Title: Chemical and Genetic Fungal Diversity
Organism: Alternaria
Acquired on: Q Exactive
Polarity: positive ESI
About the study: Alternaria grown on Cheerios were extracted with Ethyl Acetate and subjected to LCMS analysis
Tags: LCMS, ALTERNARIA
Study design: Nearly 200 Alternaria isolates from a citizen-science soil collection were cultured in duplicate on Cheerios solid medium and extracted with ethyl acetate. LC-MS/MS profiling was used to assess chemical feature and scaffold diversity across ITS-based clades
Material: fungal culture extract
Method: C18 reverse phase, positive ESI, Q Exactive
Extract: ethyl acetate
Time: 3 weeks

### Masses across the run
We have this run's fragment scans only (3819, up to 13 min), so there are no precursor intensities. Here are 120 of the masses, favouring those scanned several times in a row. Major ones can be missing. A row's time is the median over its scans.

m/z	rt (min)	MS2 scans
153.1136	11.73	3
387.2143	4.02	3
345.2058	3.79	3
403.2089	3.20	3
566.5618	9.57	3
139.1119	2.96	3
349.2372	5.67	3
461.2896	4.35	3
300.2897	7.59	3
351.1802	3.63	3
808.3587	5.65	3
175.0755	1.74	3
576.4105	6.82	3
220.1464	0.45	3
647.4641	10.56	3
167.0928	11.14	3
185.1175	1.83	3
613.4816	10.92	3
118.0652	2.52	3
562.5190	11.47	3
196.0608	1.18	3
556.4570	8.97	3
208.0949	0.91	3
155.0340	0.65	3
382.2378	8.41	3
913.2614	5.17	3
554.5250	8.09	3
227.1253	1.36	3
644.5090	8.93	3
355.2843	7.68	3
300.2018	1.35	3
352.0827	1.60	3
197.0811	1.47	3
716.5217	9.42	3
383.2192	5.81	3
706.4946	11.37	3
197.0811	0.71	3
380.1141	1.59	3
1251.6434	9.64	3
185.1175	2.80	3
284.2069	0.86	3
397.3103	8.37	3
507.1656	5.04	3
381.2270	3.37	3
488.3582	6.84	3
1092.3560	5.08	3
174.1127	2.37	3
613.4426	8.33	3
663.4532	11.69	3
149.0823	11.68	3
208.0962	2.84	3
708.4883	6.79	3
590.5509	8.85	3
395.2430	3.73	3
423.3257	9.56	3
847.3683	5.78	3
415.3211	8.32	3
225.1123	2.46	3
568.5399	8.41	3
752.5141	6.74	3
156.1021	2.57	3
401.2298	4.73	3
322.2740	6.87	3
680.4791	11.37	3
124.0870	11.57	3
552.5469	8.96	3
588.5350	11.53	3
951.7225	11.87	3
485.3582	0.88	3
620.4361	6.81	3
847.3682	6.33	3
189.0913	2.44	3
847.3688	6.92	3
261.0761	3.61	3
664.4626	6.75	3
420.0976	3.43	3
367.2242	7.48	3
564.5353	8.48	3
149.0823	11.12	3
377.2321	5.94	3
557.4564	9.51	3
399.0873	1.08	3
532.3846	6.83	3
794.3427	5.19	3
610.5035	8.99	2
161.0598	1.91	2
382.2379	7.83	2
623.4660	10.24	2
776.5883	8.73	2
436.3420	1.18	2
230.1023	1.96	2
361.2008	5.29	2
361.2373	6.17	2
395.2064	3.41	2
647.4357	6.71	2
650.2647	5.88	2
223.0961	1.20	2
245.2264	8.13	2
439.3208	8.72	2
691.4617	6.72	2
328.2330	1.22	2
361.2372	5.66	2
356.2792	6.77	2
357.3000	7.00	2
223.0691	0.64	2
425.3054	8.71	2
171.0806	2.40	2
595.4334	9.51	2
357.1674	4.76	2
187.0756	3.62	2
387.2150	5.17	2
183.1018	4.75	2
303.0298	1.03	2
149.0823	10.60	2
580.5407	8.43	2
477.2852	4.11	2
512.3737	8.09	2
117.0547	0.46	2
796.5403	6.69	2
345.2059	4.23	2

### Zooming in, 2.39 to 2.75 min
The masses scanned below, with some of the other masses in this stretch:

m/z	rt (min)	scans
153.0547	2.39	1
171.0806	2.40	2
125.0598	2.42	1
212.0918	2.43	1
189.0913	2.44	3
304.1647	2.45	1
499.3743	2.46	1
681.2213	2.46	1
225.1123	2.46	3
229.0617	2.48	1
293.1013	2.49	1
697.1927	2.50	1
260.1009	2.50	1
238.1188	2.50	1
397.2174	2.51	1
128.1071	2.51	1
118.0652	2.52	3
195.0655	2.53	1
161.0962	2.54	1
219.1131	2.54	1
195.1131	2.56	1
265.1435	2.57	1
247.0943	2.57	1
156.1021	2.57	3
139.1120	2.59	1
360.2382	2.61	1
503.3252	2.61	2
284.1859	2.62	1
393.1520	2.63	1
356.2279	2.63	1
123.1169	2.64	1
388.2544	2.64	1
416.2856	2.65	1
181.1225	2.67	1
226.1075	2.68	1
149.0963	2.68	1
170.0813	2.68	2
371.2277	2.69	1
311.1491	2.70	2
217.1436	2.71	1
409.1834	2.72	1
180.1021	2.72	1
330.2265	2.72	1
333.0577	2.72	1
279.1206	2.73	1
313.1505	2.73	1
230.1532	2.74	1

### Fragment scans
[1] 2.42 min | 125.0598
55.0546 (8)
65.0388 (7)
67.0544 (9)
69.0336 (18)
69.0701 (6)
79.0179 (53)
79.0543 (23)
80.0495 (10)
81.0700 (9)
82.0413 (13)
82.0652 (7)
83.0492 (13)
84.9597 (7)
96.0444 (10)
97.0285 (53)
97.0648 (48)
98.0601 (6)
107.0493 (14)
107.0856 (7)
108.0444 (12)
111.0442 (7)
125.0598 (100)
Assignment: The ion is C7H9O2+.
Peak formulas, by exact mass:
55.0546 C4H7+ (loss of C3H2O2)
65.0388 C5H5+ (loss of C2H4O2)
67.0544 C5H7+ (loss of C2H2O2)
69.0336 C4H5O+ (loss of C3H4O)
69.0701 C5H9+ (loss of C2O2)
79.0179 C5H3O+ (loss of C2H6O)
79.0543 C6H7+ (loss of CH2O2)
81.0700 C6H9+ (loss of CO2)
83.0492 C5H7O+ (loss of C2H2O)
97.0285 C5H5O2+ (loss of C2H4)
97.0648 C6H9O+ (loss of CO)
107.0493 C7H7O+ (loss of H2O)
111.0442 C6H7O2+ (loss of CH2)
125.0598 precursor

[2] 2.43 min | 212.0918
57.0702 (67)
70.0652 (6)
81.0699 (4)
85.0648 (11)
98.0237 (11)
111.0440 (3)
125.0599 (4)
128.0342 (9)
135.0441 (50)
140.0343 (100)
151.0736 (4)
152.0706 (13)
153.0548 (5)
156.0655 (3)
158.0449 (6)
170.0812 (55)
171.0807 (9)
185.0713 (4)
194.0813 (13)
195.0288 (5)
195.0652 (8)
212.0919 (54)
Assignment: C10H14NO4+; most likely C10H13NO4 as [M+H]+. No structure assigned.
Peak formulas, by exact mass:
57.0702 C4H9+ (loss of C6H5NO4)
70.0652 C4H8N+ (loss of C6H6O4)
81.0699 C6H9+ (loss of C4H5NO4)
85.0648 C5H9O+ (loss of C5H5NO3)
98.0237 C4H4NO2+ (loss of C6H10O2)
128.0342 C5H6NO3+ (loss of C5H8O)
135.0441 C8H7O2+ (loss of C2H7NO2)
140.0343 C6H6NO3+ (loss of C4H8O)
152.0706 C8H10NO2+ (loss of C2H4O2)
153.0548 C8H9O3+ (loss of C2H5NO)
158.0449 C6H8NO4+ (loss of C4H6)
170.0812 C8H12NO3+ (loss of C2H2O)
194.0813 C10H12NO3+ (loss of H2O)
195.0652 C10H11O4+ (loss of NH3)
212.0919 precursor

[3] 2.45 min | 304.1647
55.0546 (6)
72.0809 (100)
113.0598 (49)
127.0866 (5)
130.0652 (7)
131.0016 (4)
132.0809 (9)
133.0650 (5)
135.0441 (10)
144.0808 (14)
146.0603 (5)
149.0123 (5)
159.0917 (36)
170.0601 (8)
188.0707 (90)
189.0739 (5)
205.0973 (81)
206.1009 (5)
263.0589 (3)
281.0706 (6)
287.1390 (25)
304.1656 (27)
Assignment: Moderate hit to Val-trp, C(Cc1c[nH]c2ccccc12)(NC(=O)C(N)C(C)C)C(=O)O; C16H21N3O3 as [M+H]+. The formula is firmer than the structure. Compound class: Carboxylic acids and derivatives.
Peak formulas, by exact mass:
55.0546 C4H7+
72.0809 C4H10N+
127.0866 C6H11N2O+ (loss of C10H11NO2)
130.0652 C9H8N+ (loss of C7H14N2O3)
132.0809 C9H10N+ (loss of C7H12N2O3)
144.0808 C10H10N+ (loss of C6H12N2O3)
146.0603 C9H8NO+ (loss of C7H14N2O2)
159.0917 C10H11N2+ (loss of C6H11NO3)
170.0601 C11H8NO+ (loss of C5H14N2O2)
188.0707 C11H10NO2+ (loss of C5H12N2O)
205.0973 C11H13N2O2+ (loss of C5H9NO)
287.1390 C16H19N2O3+ (loss of NH3)
304.1656 precursor

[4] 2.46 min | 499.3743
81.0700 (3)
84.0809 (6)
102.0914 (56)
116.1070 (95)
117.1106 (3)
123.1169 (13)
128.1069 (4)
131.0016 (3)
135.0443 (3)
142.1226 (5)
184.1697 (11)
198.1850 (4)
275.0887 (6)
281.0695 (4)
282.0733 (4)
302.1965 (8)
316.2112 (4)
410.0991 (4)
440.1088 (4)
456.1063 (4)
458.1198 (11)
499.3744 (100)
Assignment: C27H51N2O6+; most likely C27H50N2O6 as [M+H]+. No structure assigned.
Peak formulas, by exact mass:
84.0809 C5H10N+
102.0914 C5H12NO+
116.1070 C6H14NO+
123.1169 C9H15+
128.1069 C7H14NO+
142.1226 C8H16NO+
184.1697 C11H22NO+
198.1850 C12H24NO+
302.1965 C15H28NO5+ (loss of C12H23NO)
316.2112 C16H30NO5+ (loss of C11H21NO)
499.3744 precursor

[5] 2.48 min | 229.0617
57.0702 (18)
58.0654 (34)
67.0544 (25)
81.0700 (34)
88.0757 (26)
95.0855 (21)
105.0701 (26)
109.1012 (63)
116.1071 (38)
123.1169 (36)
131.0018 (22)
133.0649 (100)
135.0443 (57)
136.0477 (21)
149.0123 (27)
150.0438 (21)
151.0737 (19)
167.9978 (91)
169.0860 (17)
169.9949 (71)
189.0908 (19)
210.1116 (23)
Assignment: Fragments with one fitting formula: 109.1012 C8H13+, 105.0701 C8H9+, 95.0855 C7H11+, 81.0700 C6H9+, 67.0544 C5H7+, 57.0702 C4H9+. No formula scored well. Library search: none.

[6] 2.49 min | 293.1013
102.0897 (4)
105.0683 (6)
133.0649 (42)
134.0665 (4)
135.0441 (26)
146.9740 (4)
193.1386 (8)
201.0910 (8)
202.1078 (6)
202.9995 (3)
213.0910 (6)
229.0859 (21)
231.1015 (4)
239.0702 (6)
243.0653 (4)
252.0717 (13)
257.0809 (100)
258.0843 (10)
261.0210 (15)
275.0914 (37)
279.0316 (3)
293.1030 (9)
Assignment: C15H17O6+; most likely C15H16O6 as [M+H]+. No structure assigned.
Possible structures for C15H16O6 [M+H]+ (probability):
Altenuene, COc1cc(O)c2c(c1)C1=CC(O)C(O)CC1(C)OC2=O 49%
other 51%
Peak formulas, by exact mass:
133.0649 C9H9O+ (loss of C6H8O5)
135.0441 C8H7O2+ (loss of C7H10O4)
201.0910 C13H13O2+ (loss of C2H4O4)
213.0910 C14H13O2+ (loss of CH4O4)
229.0859 C14H13O3+ (loss of CH2O2 + H2O)
231.1015 C14H15O3+ (loss of CH2O3)
239.0702 C15H11O3+ (loss of 3 H2O)
257.0809 C15H13O4+ (loss of 2 H2O)
275.0914 C15H15O5+ (loss of H2O)
293.1030 precursor

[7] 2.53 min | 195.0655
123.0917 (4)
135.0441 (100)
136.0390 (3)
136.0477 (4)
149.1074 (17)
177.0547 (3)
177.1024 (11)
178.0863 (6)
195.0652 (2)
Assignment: C10H11O4+; most likely C10H10O4 as [M+H]+. No structure assigned.
Possible structures for C10H10O4 [M+H]+ (probability):
Piperonyl acetate, CC(=O)OCc1ccc2c(c1)OCO2 43%
3-deoxoisoochracinic acid, O=C(O)CC1OCc2c(O)cccc21 3%
3-(1,3-benzodioxol-5-yl)propanoic acid, O=C(O)CCc1ccc2c(c1)OCO2 3%
other 51%
Peak formulas, by exact mass:
135.0441 C8H7O2+ (loss of C2H4O2)
195.0652 precursor

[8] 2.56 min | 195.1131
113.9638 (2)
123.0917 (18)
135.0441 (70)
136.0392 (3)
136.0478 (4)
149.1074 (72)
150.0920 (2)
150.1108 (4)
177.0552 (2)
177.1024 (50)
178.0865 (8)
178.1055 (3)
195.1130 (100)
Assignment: The ion is C10H15N2O2+.
Possible structures for C10H14N2O2 [M+H]+ (probability):
3-ethyl-4-(1H-imidazol-5-ylmethyl)oxolan-2-one, CCC1C(=O)OCC1Cc1cnc[nH]1 11%
Laccarin, CC(O)=C1C(O)=NC2C1=NCCC2C 7%
3-(4,5,6,7-tetrahydro-1H-benzimidazol-2-yl)propanoic acid, O=C(O)CCc1nc2c([nH]1)CCCC2 4%
other 78%
Peak formulas, by exact mass:
123.0917 C7H11N2+ (loss of C3H4O2)
135.0441 C8H7O2+ (loss of C2H8N2)
136.0392 C7H6NO2+ (loss of C3H9N)
149.1074 C9H13N2+ (loss of CH2O2)
177.1024 C10H13N2O+ (loss of H2O)
178.0865 C10H12NO2+ (loss of NH3)
195.1130 precursor

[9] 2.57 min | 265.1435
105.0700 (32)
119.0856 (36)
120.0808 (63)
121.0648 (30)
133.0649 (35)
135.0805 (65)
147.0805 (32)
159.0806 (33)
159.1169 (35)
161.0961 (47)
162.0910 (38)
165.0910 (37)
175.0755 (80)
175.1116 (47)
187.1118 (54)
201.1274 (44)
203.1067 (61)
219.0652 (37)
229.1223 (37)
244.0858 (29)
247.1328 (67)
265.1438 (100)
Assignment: Formula only (level 4): ion C15H21O4+; adduct uncertain.
Peak formulas, by exact mass:
105.0700 C8H9+ (loss of C7H12O4)
119.0856 C9H11+ (loss of C6H10O4)
121.0648 C8H9O+ (loss of C7H12O3)
133.0649 C9H9O+ (loss of C6H12O3)
135.0805 C9H11O+ (loss of C6H10O3)
147.0805 C10H11O+ (loss of C5H10O3)
159.0806 C11H11O+ (loss of C4H10O3)
159.1169 C12H15+ (loss of C3H6O4)
161.0961 C11H13O+ (loss of C4H8O3)
165.0910 C10H13O2+ (loss of C5H8O2)
175.0755 C11H11O2+ (loss of C4H10O2)
175.1116 C12H15O+ (loss of C3H6O3)
187.1118 C13H15O+ (loss of C2H6O3)
201.1274 C14H17O+ (loss of CH2O2 + H2O)
203.1067 C13H15O2+ (loss of C2H6O2)
229.1223 C15H17O2+ (loss of 2 H2O)
247.1328 C15H19O3+ (loss of H2O)
265.1438 precursor

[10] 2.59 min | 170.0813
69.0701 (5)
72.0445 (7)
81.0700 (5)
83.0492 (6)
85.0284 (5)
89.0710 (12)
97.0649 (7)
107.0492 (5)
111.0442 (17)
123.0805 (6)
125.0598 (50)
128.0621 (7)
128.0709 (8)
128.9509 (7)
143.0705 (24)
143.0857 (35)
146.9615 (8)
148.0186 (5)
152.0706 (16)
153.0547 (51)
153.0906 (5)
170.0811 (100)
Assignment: The ion is C8H12NO3+.
Peak formulas, by exact mass:
69.0701 C5H9+ (loss of C3H3NO3)
72.0445 C3H6NO+ (loss of C5H6O2)
81.0700 C6H9+ (loss of C2H3NO3)
83.0492 C5H7O+ (loss of C3H5NO2)
85.0284 C4H5O2+ (loss of C4H7NO)
97.0649 C6H9O+ (loss of C2H3NO2)
107.0492 C7H7O+ (loss of CH5NO2)
111.0442 C6H7O2+ (loss of C2H5NO)
125.0598 C7H9O2+ (loss of CH3NO)
128.0709 C6H10NO2+ (loss of C2H2O)
143.0705 C7H11O3+ (loss of HCN)
152.0706 C8H10NO2+ (loss of H2O)
153.0547 C8H9O3+ (loss of NH3)
170.0811 precursor

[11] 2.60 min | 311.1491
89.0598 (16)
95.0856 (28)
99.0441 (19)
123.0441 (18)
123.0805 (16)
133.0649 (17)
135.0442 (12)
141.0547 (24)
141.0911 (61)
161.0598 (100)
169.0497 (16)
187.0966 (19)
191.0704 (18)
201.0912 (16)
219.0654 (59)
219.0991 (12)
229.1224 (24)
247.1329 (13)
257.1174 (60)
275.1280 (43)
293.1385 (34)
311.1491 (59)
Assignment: The ion is C16H23O6+.
Peak formulas, by exact mass:
89.0598 C4H9O2+
95.0856 C7H11+
99.0441 C5H7O2+
123.0441 C7H7O2+ (loss of C9H16O4)
123.0805 C8H11O+ (loss of C8H12O5)
133.0649 C9H9O+ (loss of C7H14O5)
135.0442 C8H7O2+ (loss of C8H16O4)
141.0547 C7H9O3+ (loss of C9H14O3)
141.0911 C8H13O2+ (loss of C8H10O4)
161.0598 C10H9O2+ (loss of C6H14O4)
169.0497 C8H9O4+ (loss of C8H14O2)
187.0966 C9H15O4+ (loss of C7H8O2)
191.0704 C11H11O3+ (loss of C5H12O3)
201.0912 C13H13O2+
229.1224 C15H17O2+
247.1329 C15H19O3+ (loss of CH2O2 + H2O)
257.1174 C16H17O3+ (loss of 3 H2O)
275.1280 C16H19O4+ (loss of 2 H2O)
293.1385 C16H21O5+ (loss of H2O)
311.1491 precursor

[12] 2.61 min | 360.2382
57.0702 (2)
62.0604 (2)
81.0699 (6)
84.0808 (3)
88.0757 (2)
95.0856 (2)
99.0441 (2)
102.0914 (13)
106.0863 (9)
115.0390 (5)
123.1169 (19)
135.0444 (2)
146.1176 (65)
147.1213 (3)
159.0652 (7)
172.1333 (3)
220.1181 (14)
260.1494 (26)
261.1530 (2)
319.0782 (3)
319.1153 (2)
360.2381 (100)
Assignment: C18H34NO6+; most likely C18H33NO6 as [M+H]+. No structure assigned. Class: Fatty Acyls.
Possible structures for C18H33NO6 [M+H]+ (probability):
COC(=O)CCC(=O)OCCOCCN1C(C)(C)CC(O)CC1(C)C (in silico) 13%
COC(=O)CCC(=O)OC1CC(C)(C)N(OCC(C)(C)O)C(C)(C)C1 7%
other 80%
Peak formulas, by exact mass:
81.0699 C6H9+
84.0808 C5H10N+
102.0914 C5H12NO+
106.0863 C4H12NO2+
115.0390 C5H7O3+
123.1169 C9H15+
146.1176 C7H16NO2+
159.0652 C7H11O4+
220.1181 C9H18NO5+ (loss of C9H16O)
260.1494 C12H22NO5+ (loss of C6H12O)
360.2381 precursor

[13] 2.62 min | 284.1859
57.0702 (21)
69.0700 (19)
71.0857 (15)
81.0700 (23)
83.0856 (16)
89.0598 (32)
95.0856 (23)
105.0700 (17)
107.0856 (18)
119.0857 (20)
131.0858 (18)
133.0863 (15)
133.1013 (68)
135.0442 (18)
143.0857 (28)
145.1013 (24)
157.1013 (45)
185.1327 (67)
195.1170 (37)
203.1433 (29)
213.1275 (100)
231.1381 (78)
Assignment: C15H26NO4+; most likely C15H22O4 as [M+NH4]+. No structure assigned. Class: Prenol lipids.
Peak formulas, by exact mass:
57.0702 C4H9+
69.0700 C5H9+
71.0857 C5H11+
81.0700 C6H9+
83.0856 C6H11+
95.0856 C7H11+ (loss of C8H15NO4)
105.0700 C8H9+ (loss of C7H17NO4)
107.0856 C8H11+ (loss of C7H15NO4)
119.0857 C9H11+ (loss of C6H15NO4)
131.0858 C10H11+
133.1013 C10H13+ (loss of C5H13NO4)
135.0442 C8H7O2+
143.0857 C11H11+
145.1013 C11H13+
157.1013 C12H13+
185.1327 C14H17+
195.1170 C15H15+
203.1433 C14H19O+
213.1275 C15H17O+
231.1381 C15H19O2+ (loss of 2 H2O + NH3)

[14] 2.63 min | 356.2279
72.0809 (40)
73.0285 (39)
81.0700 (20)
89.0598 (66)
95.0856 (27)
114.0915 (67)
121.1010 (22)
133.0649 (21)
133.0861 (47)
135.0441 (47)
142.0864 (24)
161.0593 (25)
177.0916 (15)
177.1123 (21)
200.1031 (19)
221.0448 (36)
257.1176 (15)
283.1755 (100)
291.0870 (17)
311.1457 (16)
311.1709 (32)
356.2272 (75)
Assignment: Precursor loses C2H7N to 311.1709. Formula candidates: C15H34NO8+, score 0.77. If C15H34NO8+: peaks explained: 311.1709 C13H27O8+, 283.1755 C12H27O7+, 177.1123 C8H17O4+, 177.0916 C11H13O2+, 161.0593 C10H9O2+, 135.0441 C8H7O2+, 133.0861 C6H13O3+, 133.0649 C9H9O+, 95.0856 C7H11+, 89.0598 C4H9O2+, 81.0700 C6H9+, 73.0285 C3H5O2+. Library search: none.

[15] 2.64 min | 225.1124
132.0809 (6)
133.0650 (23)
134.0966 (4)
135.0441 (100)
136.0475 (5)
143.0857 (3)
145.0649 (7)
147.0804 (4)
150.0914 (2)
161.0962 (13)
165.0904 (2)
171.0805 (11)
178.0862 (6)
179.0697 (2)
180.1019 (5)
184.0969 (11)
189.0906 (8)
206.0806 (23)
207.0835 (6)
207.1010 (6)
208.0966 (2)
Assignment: C12H17O4+; most likely C12H16O4 as [M+H]+. No structure assigned.
Peak formulas, by exact mass:
133.0650 C9H9O+ (loss of C3H8O3)
135.0441 C8H7O2+ (loss of C4H10O2)
145.0649 C10H9O+
147.0804 C10H11O+ (loss of C2H6O3)
161.0962 C11H13O+ (loss of CH2O2 + H2O)
171.0805 C12H11O+ (loss of 3 H2O)
189.0906 C12H13O2+ (loss of 2 H2O)
207.1010 C12H15O3+ (loss of H2O)

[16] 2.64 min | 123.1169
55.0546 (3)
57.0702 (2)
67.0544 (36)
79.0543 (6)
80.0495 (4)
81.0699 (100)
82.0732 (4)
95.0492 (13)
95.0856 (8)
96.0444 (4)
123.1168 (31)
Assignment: The ion is C9H15+.
Peak formulas, by exact mass:
67.0544 C5H7+ (loss of C4H8)
79.0543 C6H7+ (loss of C3H8)
81.0699 C6H9+ (loss of C3H6)
95.0856 C7H11+ (loss of C2H4)
123.1168 precursor

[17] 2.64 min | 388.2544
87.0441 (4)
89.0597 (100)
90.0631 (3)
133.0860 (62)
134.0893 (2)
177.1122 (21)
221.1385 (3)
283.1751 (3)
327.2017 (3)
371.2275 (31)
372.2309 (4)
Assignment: [M+NH4]+ of C16H34O9: Octaethylene glycol, OCCOCCOCCOCCOCCOCCOCCOCCO. Class: Organooxygen compounds.
Possible structures for C16H34O9 [M+NH4]+ (probability):
Octaethylene glycol, OCCOCCOCCOCCOCCOCCOCCOCCO 91%
other 9%
Peak formulas, by exact mass:
89.0597 C4H9O2+ (*CCOCCO)
133.0860 C6H13O3+ (*CCOCCOCCO)
177.1122 C8H17O4+ (*CCOCCOCCOCCO)
371.2275 C16H35O9+ (loss of NH3)

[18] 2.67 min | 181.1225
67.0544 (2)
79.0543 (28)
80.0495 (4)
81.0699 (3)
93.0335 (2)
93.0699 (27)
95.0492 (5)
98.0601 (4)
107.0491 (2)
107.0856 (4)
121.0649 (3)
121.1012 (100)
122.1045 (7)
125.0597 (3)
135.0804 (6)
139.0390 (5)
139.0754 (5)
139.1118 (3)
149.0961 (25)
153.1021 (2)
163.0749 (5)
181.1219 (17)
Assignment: The ion is C11H17O2+.
Peak formulas, by exact mass:
79.0543 C6H7+ (loss of C5H10O2)
93.0699 C7H9+ (loss of C4H8O2)
95.0492 C6H7O+ (loss of C5H10O)
107.0856 C8H11+ (loss of C3H6O2)
135.0804 C9H11O+ (loss of C2H6O)
139.0754 C8H11O2+ (loss of C3H6)
149.0961 C10H13O+ (loss of CH4O)
181.1219 precursor

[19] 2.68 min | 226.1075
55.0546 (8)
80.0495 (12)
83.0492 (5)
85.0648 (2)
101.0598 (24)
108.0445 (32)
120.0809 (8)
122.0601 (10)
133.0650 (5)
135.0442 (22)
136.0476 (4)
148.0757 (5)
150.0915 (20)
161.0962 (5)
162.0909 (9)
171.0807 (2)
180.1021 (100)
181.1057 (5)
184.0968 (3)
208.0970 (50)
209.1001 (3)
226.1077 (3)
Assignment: C11H16NO4+; most likely C11H15NO4 as [M+H]+. No structure assigned.
Possible structures for C11H15NO4 [M+H]+ (probability):
5-[2-formyl-5-(hydroxymethyl)pyrrol-1-yl]pentanoic acid, O=Cc1ccc(CO)n1CCCCC(=O)O (in silico) 11%
other 89%
Peak formulas, by exact mass:
55.0546 C4H7+ (loss of C7H9NO4)
80.0495 C5H6N+ (loss of C6H10O4)
83.0492 C5H7O+ (loss of C6H9NO3)
101.0598 C5H9O2+ (loss of C6H7NO2)
108.0445 C6H6NO+ (loss of C5H10O3)
120.0809 C8H10N+ (loss of C3H6O4)
122.0601 C7H8NO+ (loss of C4H8O3)
133.0650 C9H9O+ (loss of C2H7NO3)
135.0442 C8H7O2+ (loss of C3H9NO2)
148.0757 C9H10NO+ (loss of C2H6O3)
150.0915 C9H12NO+ (loss of C2H4O3)
162.0909 C10H12NO+ (loss of CH2O2 + H2O)
180.1021 C10H14NO2+ (loss of CH2O2)
208.0970 C11H14NO3+ (loss of H2O)
226.1077 precursor

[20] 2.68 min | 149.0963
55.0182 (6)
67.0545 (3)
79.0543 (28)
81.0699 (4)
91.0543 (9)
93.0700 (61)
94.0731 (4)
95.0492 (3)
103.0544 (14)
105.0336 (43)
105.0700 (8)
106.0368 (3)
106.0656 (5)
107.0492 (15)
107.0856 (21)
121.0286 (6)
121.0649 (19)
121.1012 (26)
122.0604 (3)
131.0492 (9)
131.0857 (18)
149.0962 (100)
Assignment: The ion is C10H13O+.
Peak formulas, by exact mass:
55.0182 C3H3O+ (loss of C7H10)
67.0545 C5H7+ (loss of C5H6O)
79.0543 C6H7+ (loss of C4H6O)
81.0699 C6H9+ (loss of C4H4O)
91.0543 C7H7+ (loss of C3H6O)
93.0700 C7H9+ (loss of C3H4O)
95.0492 C6H7O+ (loss of C4H6)
103.0544 C8H7+ (loss of C2H6O)
105.0336 C7H5O+ (loss of C3H8)
105.0700 C8H9+ (loss of C2H4O)
107.0492 C7H7O+ (loss of C3H6)
107.0856 C8H11+ (loss of C2H2O)
121.0649 C8H9O+ (loss of C2H4)
131.0857 C10H11+ (loss of H2O)
149.0962 precursor

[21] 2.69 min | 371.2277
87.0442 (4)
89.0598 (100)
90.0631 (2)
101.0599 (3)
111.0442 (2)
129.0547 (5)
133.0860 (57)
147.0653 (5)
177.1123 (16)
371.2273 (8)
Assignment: Appears at about the same time as scan 17, and together they fit one molecule, C16H34O9, as [M+NH4]+ there and [M+H]+ here. That would make the ion C16H35O9+.
Peak formulas, by exact mass:
89.0598 C4H9O2+
129.0547 C6H9O3+
133.0860 C6H13O3+
147.0653 C6H11O4+
177.1123 C8H17O4+ (loss of C8H18O5)
371.2273 precursor

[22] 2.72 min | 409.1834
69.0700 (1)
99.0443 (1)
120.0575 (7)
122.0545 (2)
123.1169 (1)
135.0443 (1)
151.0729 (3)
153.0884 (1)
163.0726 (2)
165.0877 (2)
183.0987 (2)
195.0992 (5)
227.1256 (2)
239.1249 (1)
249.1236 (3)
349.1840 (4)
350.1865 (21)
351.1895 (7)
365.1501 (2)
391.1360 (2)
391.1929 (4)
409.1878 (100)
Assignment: Appears at about the same time as scan 17, and together they fit one molecule, C16H34O9, as [M+NH4]+ there and [M+K]+ here. Going by this scan only: Fragments with one fitting formula: 123.1169 C9H15+, 69.0700 C5H9+. No formula scored well. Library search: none.

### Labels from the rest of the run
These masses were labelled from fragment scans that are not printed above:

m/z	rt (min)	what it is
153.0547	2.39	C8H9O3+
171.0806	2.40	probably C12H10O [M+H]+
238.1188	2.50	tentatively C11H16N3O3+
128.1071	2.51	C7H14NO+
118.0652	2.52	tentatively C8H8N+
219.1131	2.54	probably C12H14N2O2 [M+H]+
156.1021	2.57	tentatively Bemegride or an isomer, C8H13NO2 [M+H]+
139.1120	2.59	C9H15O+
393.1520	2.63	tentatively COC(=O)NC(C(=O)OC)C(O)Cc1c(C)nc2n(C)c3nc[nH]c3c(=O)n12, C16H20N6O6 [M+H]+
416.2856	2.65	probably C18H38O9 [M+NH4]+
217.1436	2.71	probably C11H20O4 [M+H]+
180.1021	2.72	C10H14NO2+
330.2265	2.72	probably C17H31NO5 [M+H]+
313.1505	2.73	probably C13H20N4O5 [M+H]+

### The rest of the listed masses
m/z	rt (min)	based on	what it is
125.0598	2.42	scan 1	C7H9O2+
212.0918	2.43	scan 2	probably C10H13NO4 [M+H]+
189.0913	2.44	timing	probably [M+H-2H2O]+ of the molecule that gives 225.1123 (C12H16O4)
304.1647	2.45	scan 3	tentatively Val-trp or an isomer, C16H21N3O3 [M+H]+
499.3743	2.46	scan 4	probably C27H50N2O6 [M+H]+
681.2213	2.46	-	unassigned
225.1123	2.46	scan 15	probably C12H16O4 [M+H]+
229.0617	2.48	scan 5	unassigned
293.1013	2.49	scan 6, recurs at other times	probably C15H16O6 [M+H]+ (perhaps background, or a peak's tail)
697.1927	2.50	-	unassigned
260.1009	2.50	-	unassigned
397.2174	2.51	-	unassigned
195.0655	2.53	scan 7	probably C10H10O4 [M+H]+
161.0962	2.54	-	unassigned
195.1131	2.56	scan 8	C10H15N2O2+
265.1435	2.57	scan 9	C15H21O4+
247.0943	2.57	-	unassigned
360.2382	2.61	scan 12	probably C18H33NO6 [M+H]+
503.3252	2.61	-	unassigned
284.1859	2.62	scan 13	probably C15H22O4 [M+NH4]+
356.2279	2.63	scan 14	unassigned
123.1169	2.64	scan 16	C9H15+
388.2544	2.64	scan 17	Octaethylene glycol, C16H34O9 [M+NH4]+, usually a lab contaminant
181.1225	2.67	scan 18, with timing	probably [M+H-2H2O]+ of the molecule that gives 217.1436 (C11H20O4)
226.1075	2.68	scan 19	probably C11H15NO4 [M+H]+
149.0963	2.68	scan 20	C10H13O+
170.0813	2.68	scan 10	C8H12NO3+
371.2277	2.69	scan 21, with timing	probably [M+H]+ of the molecule that gives 388.2544 (Octaethylene glycol), usually a lab contaminant
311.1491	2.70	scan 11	C16H23O6+
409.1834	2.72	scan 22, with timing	probably [M+K]+ of the molecule that gives 388.2544 (Octaethylene glycol), usually a lab contaminant
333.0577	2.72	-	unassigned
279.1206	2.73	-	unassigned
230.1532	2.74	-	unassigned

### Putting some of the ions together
- At 2.46 min, 2 masses probably come from one molecule, C12H16O4: 225.1123 [M+H]+ and 189.0913 [M+H-2H2O]+.
- At 2.64 min, 3 masses probably come from one molecule, Octaethylene glycol (C16H34O9), usually a lab contaminant: 388.2544 [M+NH4]+, 371.2277 [M+H]+ and 409.1834 [M+K]+.
- At 2.71 min, 2 masses probably come from one molecule, C11H20O4: 217.1436 [M+H]+ and 181.1225 [M+H-2H2O]+.